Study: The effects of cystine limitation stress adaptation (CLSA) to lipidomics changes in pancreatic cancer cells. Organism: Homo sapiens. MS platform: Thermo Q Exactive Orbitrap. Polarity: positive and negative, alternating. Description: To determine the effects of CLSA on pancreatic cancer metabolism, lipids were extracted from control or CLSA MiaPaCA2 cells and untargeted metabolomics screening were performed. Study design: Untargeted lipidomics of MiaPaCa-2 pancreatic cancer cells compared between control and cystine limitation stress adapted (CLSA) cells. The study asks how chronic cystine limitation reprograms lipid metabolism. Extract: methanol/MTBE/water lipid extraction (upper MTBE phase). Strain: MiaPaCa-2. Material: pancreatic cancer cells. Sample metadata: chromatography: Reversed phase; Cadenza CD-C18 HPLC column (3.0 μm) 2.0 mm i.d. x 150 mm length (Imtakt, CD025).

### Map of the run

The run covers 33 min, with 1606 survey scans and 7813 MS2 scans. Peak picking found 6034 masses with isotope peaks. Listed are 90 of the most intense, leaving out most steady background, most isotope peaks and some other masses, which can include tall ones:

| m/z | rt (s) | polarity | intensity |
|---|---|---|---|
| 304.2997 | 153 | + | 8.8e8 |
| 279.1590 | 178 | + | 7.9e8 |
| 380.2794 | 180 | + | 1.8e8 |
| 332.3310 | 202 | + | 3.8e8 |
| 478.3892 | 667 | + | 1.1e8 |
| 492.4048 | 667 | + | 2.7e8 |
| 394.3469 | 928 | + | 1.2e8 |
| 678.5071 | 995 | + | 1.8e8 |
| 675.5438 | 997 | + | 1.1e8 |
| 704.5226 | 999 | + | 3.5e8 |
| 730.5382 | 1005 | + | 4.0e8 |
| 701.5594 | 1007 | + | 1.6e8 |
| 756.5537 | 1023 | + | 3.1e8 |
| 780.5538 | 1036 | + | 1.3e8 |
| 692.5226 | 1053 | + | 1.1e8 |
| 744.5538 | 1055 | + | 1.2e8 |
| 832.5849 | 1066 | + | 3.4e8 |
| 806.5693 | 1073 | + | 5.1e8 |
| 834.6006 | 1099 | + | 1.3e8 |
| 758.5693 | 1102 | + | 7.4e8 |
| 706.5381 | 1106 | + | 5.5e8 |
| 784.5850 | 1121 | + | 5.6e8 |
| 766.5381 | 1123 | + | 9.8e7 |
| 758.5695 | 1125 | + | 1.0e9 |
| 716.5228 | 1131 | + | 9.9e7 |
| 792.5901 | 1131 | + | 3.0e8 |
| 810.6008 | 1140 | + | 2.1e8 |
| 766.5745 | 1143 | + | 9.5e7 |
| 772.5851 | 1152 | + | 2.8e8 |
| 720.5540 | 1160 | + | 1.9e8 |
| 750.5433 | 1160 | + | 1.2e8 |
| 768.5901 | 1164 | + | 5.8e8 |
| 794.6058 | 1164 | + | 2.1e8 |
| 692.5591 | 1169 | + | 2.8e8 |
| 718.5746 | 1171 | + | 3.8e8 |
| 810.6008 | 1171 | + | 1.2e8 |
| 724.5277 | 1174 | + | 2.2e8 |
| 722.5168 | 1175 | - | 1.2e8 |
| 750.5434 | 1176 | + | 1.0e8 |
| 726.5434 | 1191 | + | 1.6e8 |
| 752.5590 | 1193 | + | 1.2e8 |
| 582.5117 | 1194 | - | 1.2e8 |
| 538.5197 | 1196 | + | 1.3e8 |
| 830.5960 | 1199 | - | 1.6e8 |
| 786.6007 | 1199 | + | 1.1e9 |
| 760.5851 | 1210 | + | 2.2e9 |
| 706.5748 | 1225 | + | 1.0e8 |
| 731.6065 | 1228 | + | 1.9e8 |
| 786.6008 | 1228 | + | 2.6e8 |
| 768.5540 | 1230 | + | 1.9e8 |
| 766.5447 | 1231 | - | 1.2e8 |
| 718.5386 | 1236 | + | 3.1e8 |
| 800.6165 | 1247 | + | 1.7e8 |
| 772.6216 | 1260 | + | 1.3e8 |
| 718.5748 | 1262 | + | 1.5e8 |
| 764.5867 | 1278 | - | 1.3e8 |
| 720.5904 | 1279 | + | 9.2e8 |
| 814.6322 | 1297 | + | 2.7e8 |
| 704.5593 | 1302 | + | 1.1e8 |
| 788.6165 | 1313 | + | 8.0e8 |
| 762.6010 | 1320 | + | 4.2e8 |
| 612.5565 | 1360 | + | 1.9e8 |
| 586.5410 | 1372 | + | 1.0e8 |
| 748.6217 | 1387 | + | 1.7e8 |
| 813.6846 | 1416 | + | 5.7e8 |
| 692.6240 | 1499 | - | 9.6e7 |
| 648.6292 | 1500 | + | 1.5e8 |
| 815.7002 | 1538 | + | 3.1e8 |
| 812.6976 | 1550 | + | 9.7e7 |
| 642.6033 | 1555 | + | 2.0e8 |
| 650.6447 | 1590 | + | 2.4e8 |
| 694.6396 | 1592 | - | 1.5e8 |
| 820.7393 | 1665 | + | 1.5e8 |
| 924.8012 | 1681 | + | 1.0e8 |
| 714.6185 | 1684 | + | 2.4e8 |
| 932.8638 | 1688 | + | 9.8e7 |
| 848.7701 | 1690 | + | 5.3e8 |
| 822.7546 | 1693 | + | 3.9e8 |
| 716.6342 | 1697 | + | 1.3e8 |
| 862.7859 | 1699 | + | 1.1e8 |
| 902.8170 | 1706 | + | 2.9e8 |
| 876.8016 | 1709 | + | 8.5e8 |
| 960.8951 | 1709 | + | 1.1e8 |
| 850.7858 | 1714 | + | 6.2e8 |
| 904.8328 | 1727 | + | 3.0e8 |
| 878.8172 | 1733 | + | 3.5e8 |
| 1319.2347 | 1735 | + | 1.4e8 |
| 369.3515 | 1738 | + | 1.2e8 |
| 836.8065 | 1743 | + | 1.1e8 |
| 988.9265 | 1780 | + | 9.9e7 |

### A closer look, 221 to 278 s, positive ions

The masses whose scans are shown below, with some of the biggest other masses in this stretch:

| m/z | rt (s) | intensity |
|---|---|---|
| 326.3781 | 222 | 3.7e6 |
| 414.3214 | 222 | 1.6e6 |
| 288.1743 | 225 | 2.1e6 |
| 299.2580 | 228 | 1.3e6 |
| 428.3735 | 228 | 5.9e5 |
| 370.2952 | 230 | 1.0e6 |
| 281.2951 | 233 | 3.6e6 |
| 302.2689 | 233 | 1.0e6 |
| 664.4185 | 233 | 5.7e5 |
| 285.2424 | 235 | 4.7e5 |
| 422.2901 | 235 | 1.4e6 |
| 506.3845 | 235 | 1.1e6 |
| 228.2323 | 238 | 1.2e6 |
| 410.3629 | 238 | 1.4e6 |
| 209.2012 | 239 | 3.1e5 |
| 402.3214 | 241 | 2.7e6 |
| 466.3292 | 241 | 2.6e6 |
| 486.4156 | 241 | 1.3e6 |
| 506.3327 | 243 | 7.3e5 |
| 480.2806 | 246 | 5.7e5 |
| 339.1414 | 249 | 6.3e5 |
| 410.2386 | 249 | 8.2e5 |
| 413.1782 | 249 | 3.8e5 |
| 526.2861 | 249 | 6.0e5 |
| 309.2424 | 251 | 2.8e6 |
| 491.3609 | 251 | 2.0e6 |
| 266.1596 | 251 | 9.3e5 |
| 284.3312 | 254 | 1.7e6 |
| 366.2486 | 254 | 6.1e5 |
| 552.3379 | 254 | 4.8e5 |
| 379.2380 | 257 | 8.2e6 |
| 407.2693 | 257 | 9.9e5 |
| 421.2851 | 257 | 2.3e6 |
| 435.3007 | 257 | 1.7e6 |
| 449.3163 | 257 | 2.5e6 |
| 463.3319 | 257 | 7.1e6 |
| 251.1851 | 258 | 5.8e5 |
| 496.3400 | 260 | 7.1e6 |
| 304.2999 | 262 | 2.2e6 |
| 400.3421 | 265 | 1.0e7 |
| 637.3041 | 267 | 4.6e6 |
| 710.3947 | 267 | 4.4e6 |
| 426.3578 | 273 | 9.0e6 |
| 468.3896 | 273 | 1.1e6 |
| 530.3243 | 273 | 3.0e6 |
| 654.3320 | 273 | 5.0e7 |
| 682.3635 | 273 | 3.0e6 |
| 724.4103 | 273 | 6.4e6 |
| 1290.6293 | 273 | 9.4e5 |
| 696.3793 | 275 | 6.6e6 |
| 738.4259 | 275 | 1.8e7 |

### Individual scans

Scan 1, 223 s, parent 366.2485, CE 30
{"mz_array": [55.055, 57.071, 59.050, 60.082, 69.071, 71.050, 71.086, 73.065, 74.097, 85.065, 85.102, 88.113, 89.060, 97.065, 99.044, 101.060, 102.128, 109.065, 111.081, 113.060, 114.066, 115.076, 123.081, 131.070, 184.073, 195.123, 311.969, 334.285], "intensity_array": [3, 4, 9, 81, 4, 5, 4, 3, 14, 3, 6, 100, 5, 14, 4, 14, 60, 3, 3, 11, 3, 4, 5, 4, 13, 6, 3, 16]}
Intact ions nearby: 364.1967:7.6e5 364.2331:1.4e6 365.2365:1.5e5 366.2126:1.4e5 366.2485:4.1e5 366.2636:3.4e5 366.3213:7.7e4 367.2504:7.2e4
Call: Best ion formula, uncertain: C17H36NO7+. (p = 0.79) The spectrum may be mixed.
Assigned peaks: 195.123: C8H19O5+; 123.081: C8H11O+; 113.060: C6H9O2+; 101.060: C5H9O2+; 97.065: C6H9O+; 89.060: C4H9O2+; 85.102: C6H13+; 71.086: C5H11+; 71.050: C4H7O+; 69.071: C5H9+; 59.050: C3H7O+; 57.071: C4H9+

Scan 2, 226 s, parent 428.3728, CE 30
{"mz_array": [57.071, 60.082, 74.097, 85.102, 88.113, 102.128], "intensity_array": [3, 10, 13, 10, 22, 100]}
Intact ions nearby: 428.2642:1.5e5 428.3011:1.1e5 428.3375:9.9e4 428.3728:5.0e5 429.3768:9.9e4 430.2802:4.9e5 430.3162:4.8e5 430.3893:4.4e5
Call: Best ion formula, uncertain: C25H50NO4+. (p = 0.90).
Assigned peaks: 85.102: C6H13+

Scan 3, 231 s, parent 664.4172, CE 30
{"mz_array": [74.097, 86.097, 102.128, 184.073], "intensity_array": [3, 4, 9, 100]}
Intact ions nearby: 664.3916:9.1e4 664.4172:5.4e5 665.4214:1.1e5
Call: Best ion formula, uncertain: C33H63NO10P+.
Assigned peaks: 184.073: C5H15NO4P+; 102.128: C6H16N+

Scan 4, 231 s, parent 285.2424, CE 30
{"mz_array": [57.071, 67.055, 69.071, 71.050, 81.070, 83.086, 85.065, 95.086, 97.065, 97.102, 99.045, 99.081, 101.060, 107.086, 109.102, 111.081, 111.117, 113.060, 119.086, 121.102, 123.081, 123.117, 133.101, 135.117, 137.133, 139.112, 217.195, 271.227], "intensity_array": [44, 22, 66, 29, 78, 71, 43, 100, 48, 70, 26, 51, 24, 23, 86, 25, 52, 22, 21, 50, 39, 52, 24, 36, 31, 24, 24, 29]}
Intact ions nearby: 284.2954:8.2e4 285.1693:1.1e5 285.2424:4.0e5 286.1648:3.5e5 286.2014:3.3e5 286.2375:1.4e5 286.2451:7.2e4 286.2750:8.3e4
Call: C17H33O3+; most likely C17H32O3 as [M+H]+. No structure assigned. (p = 0.88).
Assigned peaks: 271.227: C16H31O3+ (CH2 lost); 217.195: C16H25+; 139.112: C9H15O+; 137.133: C10H17+; 135.117: C10H15+; 133.101: C10H13+; 123.117: C9H15+; 123.081: C8H11O+; 121.102: C9H13+; 119.086: C9H11+; 113.060: C6H9O2+; 111.117: C8H15+; 111.081: C7H11O+; 109.102: C8H13+; 107.086: C8H11+; 101.060: C5H9O2+; 99.081: C6H11O+; 99.045: C5H7O2+; 97.102: C7H13+; 97.065: C6H9O+; 95.086: C7H11+; 85.065: C5H9O+; 83.086: C6H11+; 81.070: C6H9+; 71.050: C4H7O+; 69.071: C5H9+; 67.055: C5H7+; 57.071: C4H9+
Ranked candidates for C17H32O3 [M+H]+: 0.10 methyl 12-oxohexadecanoate, CCCCC(=O)CCCCCCCCCCC(=O)OC; 0.03 methyl 11-oxohexadecanoate, CCCCCC(=O)CCCCCCCCCC(=O)OC; 0.87 none of these

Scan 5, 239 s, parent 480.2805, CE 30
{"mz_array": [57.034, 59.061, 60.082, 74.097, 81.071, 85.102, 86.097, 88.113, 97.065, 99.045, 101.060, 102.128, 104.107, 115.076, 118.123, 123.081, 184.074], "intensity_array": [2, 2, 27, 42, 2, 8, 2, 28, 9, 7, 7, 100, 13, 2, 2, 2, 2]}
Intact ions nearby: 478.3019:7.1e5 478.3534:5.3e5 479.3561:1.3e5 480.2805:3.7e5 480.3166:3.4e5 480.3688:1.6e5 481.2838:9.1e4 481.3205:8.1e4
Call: Formula candidates: C22H42NO10+, score 0.81. Assuming C22H42NO10+: assigned product ions: 101.060 C5H9O2+, 99.045 C5H7O2+, 97.065 C6H9O+, 85.102 C6H13+. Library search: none. The spectrum may be mixed.

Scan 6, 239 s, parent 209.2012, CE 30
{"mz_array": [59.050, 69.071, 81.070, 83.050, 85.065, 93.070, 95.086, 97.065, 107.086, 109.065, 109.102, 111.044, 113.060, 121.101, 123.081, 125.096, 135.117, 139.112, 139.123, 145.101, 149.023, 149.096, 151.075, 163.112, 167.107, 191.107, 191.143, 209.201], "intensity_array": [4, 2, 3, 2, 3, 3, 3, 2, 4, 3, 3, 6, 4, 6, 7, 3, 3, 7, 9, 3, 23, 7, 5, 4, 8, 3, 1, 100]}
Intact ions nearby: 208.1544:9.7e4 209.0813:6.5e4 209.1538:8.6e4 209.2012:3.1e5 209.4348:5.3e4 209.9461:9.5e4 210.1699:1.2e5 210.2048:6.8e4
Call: Best ion formula, uncertain: C13H25N2+. This spectrum alone may not be enough to confirm it.

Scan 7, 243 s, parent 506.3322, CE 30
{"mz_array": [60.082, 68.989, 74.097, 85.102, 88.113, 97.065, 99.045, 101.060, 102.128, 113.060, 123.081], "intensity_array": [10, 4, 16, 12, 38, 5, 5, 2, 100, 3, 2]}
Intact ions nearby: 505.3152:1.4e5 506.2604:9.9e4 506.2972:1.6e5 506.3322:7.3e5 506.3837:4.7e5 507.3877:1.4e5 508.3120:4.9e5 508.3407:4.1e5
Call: Formula candidates: C25H48NO9+, score 0.78. Assuming C25H48NO9+: peaks explained: 99.045 C5H7O2+, 97.065 C6H9O+, 85.102 C6H13+. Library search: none. The spectrum may be mixed.

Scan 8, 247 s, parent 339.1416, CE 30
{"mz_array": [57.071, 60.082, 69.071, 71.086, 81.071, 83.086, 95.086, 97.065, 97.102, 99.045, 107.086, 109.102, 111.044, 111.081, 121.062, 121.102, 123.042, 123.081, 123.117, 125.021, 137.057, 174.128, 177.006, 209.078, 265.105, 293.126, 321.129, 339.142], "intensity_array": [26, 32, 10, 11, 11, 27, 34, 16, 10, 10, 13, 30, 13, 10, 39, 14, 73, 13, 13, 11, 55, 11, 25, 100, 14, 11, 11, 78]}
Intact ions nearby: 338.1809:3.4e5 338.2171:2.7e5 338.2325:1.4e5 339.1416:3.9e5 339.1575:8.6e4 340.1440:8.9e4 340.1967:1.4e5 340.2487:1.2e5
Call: Best ion formula, uncertain: C15H24NaO7+. Another ion of the same compound would help confirm this. (p = 0.75).
Assigned peaks: 339.142: C15H24NaO7+ precursor; 265.105: C12H18NaO5+ (C3H6O2 lost); 209.078: C9H14NaO4+; 137.057: C6H10NaO2+; 125.021: C4H6NaO3+; 123.117: C9H15+; 123.081: C8H11O+; 123.042: C5H8NaO2+; 121.102: C9H13+; 121.062: C6H10NaO+; 111.081: C7H11O+; 111.044: C6H7O2+; 109.102: C8H13+; 107.086: C8H11+; 99.045: C5H7O2+; 97.102: C7H13+; 97.065: C6H9O+; 95.086: C7H11+; 83.086: C6H11+; 81.071: C6H9+; 71.086: C5H11+; 69.071: C5H9+; 57.071: C4H9+

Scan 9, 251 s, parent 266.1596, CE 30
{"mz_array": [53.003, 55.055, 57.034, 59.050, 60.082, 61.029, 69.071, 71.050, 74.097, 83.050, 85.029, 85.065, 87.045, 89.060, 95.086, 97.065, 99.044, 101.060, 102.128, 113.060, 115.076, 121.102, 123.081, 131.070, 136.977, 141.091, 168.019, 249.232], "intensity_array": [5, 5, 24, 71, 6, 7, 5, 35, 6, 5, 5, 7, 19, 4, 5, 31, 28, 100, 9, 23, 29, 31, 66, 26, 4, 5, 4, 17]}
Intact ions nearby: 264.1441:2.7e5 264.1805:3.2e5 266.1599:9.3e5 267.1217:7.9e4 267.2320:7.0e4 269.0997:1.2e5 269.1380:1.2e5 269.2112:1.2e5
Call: C11H24NO6+; most likely C11H20O6 as [M+NH4]+. No structure assigned. (p = 0.85).
Assigned peaks: 141.091: C8H13O2+; 131.070: C6H11O3+; 123.081: C8H11O+; 121.102: C9H13+; 115.076: C6H11O2+; 113.060: C6H9O2+; 101.060: C5H9O2+; 99.044: C5H7O2+; 97.065: C6H9O+; 95.086: C7H11+; 87.045: C4H7O2+; 85.065: C5H9O+; 85.029: C4H5O2+; 83.050: C5H7O+; 71.050: C4H7O+; 69.071: C5H9+; 61.029: C2H5O2+; 59.050: C3H7O+; 57.034: C3H5O+; 55.055: C4H7+; 53.003: C3HO+

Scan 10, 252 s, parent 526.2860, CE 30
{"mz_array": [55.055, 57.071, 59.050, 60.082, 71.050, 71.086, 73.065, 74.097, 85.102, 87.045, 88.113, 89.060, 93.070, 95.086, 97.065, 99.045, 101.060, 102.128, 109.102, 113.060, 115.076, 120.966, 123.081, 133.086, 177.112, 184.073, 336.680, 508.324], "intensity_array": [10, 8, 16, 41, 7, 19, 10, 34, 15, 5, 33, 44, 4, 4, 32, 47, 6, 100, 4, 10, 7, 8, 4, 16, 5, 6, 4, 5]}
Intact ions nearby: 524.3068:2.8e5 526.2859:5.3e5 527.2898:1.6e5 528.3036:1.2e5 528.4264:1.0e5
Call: Formula candidates: C23H44NO12+, score 0.80. Assuming C23H44NO12+: assigned product ions: 177.112 C8H17O4+, 133.086 C6H13O3+, 123.081 C8H11O+, 115.076 C6H11O2+, 113.060 C6H9O2+, 109.102 C8H13+, 101.060 C5H9O2+, 99.045 C5H7O2+, 97.065 C6H9O+, 95.086 C7H11+, 93.070 C7H9+, 89.060 C4H9O2+, 87.045 C4H7O2+, 85.102 C6H13+, 73.065 C4H9O+, 71.086 C5H11+, 71.050 C4H7O+, 59.050 C3H7O+, 57.071 C4H9+, 55.055 C4H7+. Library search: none.

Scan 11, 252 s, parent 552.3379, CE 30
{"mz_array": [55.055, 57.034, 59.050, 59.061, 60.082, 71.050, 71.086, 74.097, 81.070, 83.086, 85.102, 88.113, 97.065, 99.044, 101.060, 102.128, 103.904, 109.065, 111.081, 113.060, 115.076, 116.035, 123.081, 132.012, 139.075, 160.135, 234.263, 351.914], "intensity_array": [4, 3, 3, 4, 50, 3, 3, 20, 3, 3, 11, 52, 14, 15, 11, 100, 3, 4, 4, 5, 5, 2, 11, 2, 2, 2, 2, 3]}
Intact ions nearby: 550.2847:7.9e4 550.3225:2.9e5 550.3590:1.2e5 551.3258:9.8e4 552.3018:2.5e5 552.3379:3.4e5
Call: Fragments with one fitting formula: 123.081 C8H11O+, 113.060 C6H9O2+, 102.128 C6H16N+, 101.060 C5H9O2+, 99.044 C5H7O2+, 97.065 C6H9O+, 88.113 C5H14N+, 85.102 C6H13+. Formula: undetermined. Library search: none.

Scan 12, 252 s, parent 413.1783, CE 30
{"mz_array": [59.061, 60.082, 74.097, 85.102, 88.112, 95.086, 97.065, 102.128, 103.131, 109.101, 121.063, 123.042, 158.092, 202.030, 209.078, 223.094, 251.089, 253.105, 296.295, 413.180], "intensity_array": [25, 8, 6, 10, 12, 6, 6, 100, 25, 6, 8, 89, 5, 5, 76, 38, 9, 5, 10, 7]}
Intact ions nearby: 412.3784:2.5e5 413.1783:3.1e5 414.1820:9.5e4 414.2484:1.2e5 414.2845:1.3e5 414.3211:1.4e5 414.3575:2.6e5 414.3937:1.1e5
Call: Best ion formula, uncertain: C18H30NaO9+. Another ion of the same compound would help confirm this. (p = 0.76) The spectrum may be mixed.
Assigned peaks: 413.180: C18H30NaO9+ precursor; 253.105: C11H18NaO5+; 251.089: C11H16NaO5+; 223.094: C10H16NaO4+; 209.078: C9H14NaO4+; 123.042: C5H8NaO2+; 121.063: C6H10NaO+; 109.101: C8H13+; 97.065: C6H9O+; 95.086: C7H11+; 85.102: C6H13+

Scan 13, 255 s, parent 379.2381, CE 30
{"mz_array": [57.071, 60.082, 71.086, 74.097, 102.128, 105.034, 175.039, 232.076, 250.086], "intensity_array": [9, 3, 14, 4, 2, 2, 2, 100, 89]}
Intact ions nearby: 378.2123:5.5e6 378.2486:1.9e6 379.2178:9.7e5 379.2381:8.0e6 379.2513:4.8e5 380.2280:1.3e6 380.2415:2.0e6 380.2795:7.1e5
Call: C24H27NO2, seen as [M+NH4]+; assigned to Octocrylene, CCCCC(CC)COC(=O)C(C#N)=C(c1ccccc1)c1ccccc1. (p = 0.95). Likely class: Benzene and substituted derivatives.
Assigned peaks: 250.086: C16H12NO2+ from *OC(=O)C(C#N)=C(c1ccccc1)c1ccccc1; 71.086: C5H11+; 57.071: C4H9+ from *CCCC
Ranked candidates for C24H27NO2 [M+NH4]+: 0.95 Octocrylene, CCCCC(CC)COC(=O)C(C#N)=C(c1ccccc1)c1ccccc1; 0.05 none of these

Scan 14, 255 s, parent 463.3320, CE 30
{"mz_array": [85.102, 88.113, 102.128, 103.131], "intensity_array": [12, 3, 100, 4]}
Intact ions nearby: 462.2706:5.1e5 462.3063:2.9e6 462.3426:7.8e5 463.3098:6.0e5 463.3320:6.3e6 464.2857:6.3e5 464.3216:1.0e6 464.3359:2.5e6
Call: Formula candidates: C30H43N2O2+, score 0.88. Top candidate: [M+H]+ of C30H42N2O2. Assuming C30H43N2O2+: assigned product ions: 102.128 C6H16N+, 85.102 C6H13+. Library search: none.

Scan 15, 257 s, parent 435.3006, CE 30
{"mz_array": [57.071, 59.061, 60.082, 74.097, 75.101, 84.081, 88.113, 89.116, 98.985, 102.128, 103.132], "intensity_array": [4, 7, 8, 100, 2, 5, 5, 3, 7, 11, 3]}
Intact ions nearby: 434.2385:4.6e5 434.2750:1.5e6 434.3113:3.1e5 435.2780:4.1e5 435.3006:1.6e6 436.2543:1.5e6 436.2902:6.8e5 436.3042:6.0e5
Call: Formula candidates: C28H39N2O2+, score 0.67. Top candidate: [M+H]+ of C28H38N2O2. Assuming C28H39N2O2+: peaks explained: 102.128 C6H16N+, 88.113 C5H14N+, 84.081 C5H10N+, 74.097 C4H12N+, 60.082 C3H10N+, 59.061 C2H7N2+, 57.071 C4H9+. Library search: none.

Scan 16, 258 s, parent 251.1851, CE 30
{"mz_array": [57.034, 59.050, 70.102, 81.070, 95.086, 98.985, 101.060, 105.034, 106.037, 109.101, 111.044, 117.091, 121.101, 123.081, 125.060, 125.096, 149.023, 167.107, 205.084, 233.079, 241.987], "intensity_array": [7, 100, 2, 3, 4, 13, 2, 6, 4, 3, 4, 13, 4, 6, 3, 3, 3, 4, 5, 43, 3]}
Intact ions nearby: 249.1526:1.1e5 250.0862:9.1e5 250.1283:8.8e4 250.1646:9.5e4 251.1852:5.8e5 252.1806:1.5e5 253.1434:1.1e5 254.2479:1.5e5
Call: C12H27O5+; most likely C12H26O5 as [M+H]+. No structure assigned. (p = 0.80). Likely class: Organooxygen compounds.
Assigned peaks: 123.081: C8H11O+; 121.101: C9H13+; 117.091: C6H13O2+; 59.050: C3H7O+; 57.034: C3H5O+
Ranked candidates for C12H26O5 [M+H]+: 0.49 Tetrapropylene glycol, CC(O)COC(C)COC(C)COC(C)CO; 0.04 CC(O)COC(C)COCC(C)OCC(C)O; 0.47 none of these

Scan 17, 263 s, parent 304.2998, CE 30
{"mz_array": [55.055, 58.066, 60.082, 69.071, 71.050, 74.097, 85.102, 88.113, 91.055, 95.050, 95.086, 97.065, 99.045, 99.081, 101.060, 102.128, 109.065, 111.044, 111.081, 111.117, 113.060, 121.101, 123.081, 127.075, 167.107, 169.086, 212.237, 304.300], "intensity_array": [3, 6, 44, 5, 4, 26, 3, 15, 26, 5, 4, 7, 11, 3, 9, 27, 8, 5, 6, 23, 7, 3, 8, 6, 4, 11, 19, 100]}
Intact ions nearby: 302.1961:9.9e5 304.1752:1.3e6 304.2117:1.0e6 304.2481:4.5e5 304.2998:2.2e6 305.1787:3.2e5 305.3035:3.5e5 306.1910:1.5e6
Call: [M]+ of C21H38N; probably Benzododecinium, CCCCCCCCCCCC[N+](C)(C)Cc1ccccc1 or a near isomer. (p = 0.82) The spectrum may be mixed.
Assigned peaks: 304.300: C21H38N+ precursor; 212.237: C14H30N+ (C7H8 lost); 121.101: C9H13+; 111.117: C8H15+; 102.128: C6H16N+; 95.086: C7H11+; 91.055: C7H7+; 88.113: C5H14N+; 85.102: C6H13+; 74.097: C4H12N+; 69.071: C5H9+; 60.082: C3H10N+; 58.066: C3H8N+; 55.055: C4H7+
Ranked candidates for C21H38N [M]+: 0.35 Benzododecinium, CCCCCCCCCCCC[N+](C)(C)Cc1ccccc1; 0.65 none of these

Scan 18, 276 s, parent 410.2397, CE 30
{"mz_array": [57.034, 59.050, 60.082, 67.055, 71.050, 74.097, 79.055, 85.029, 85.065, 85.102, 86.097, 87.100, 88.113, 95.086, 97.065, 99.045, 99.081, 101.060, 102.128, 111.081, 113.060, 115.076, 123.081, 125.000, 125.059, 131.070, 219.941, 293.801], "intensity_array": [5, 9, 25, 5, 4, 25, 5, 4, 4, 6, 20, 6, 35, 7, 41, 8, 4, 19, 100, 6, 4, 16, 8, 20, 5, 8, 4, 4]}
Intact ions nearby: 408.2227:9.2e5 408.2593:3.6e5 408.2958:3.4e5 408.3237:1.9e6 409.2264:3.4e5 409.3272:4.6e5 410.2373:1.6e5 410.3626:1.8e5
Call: Ion formula C18H36NO9+; adduct and structure open. (p = 0.94).
Assigned peaks: 131.070: C6H11O3+; 125.059: C7H9O2+; 123.081: C8H11O+; 115.076: C6H11O2+; 113.060: C6H9O2+; 111.081: C7H11O+; 101.060: C5H9O2+; 99.081: C6H11O+; 99.045: C5H7O2+; 97.065: C6H9O+; 95.086: C7H11+; 85.102: C6H13+; 85.065: C5H9O+; 85.029: C4H5O2+; 79.055: C6H7+; 71.050: C4H7O+; 67.055: C5H7+; 59.050: C3H7O+; 57.034: C3H5O+

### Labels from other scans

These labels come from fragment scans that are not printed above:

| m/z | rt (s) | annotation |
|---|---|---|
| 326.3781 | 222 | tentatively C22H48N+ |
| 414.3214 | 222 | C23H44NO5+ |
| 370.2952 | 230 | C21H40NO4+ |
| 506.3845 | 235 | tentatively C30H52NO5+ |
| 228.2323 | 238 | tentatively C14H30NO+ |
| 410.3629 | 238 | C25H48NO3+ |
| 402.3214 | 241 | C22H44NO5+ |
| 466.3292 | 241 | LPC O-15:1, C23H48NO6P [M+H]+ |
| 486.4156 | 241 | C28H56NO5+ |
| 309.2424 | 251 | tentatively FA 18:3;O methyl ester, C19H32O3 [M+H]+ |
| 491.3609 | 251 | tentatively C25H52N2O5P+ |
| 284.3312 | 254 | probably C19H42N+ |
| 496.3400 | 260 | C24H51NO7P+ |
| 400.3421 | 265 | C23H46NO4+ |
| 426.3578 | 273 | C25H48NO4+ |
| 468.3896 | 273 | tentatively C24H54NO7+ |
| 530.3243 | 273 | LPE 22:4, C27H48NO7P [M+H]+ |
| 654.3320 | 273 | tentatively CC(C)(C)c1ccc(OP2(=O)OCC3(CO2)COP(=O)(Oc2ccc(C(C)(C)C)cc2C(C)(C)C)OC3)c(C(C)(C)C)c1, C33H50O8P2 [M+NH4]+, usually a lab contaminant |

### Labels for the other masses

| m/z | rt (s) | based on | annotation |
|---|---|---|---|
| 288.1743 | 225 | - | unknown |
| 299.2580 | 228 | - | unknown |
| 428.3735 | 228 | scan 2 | tentatively C25H50NO4+ |
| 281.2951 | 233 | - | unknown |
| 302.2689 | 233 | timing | probably [M+NH4]+ of the molecule that gives 285.2424 (C17H32O3) |
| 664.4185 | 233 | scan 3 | tentatively C33H63NO10P+ |
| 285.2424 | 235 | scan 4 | probably C17H32O3 [M+H]+ |
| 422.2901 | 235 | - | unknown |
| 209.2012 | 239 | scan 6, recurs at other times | tentatively C13H25N2+ (perhaps background, or a peak's tail) |
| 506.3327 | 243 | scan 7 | unknown |
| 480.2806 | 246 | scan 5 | unknown |
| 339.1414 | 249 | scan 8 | tentatively C15H24NaO7+ |
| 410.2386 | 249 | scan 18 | C18H36NO9+ |
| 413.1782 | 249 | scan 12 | tentatively C18H30NaO9+ (the spectrum may be mixed) |
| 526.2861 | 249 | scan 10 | unknown |
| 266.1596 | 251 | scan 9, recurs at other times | probably C11H20O6 [M+NH4]+ (perhaps background, or a peak's tail) |
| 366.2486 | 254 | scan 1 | tentatively C17H36NO7+ (the spectrum may be mixed) |
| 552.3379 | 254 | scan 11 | unknown |
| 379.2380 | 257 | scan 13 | Octocrylene, C24H27NO2 [M+NH4]+, usually a lab contaminant |
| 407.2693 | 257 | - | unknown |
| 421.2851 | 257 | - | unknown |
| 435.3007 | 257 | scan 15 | unknown |
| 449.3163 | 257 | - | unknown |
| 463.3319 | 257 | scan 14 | unknown |
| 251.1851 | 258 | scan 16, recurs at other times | probably C12H26O5 [M+H]+ (perhaps background, or a peak's tail) |
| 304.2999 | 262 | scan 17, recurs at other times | likely Benzododecinium or an isomer, C21H38N [M]+ (the spectrum may be mixed), usually a lab contaminant (perhaps background, or a peak's tail) |
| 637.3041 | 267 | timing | probably [M+H]+ of the molecule that gives 654.3320 (C33H50O8P2), usually a lab contaminant |
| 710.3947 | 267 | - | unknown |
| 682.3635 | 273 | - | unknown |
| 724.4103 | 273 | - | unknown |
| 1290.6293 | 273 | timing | probably [2M+NH4]+ of the molecule that gives 654.3320 (C33H50O8P2), usually a lab contaminant |
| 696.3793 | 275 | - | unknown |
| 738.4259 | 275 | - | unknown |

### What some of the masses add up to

- At 235 s, 2 masses probably come from one molecule, C17H32O3: 285.2424 [M+H]+ and 302.2689 [M+NH4]+.
- At 273 s, 3 masses probably come from one molecule, tentatively CC(C)(C)c1ccc(OP2(=O)OCC3(CO2)COP(=O)(Oc2ccc(C(C)(C)C)cc2C(C)(C)C)OC3)c(C(C)(C)C)c1 (C33H50O8P2), usually a lab contaminant: 654.3320 [M+NH4]+, 637.3041 [M+H]+ and 1290.6293 [2M+NH4]+.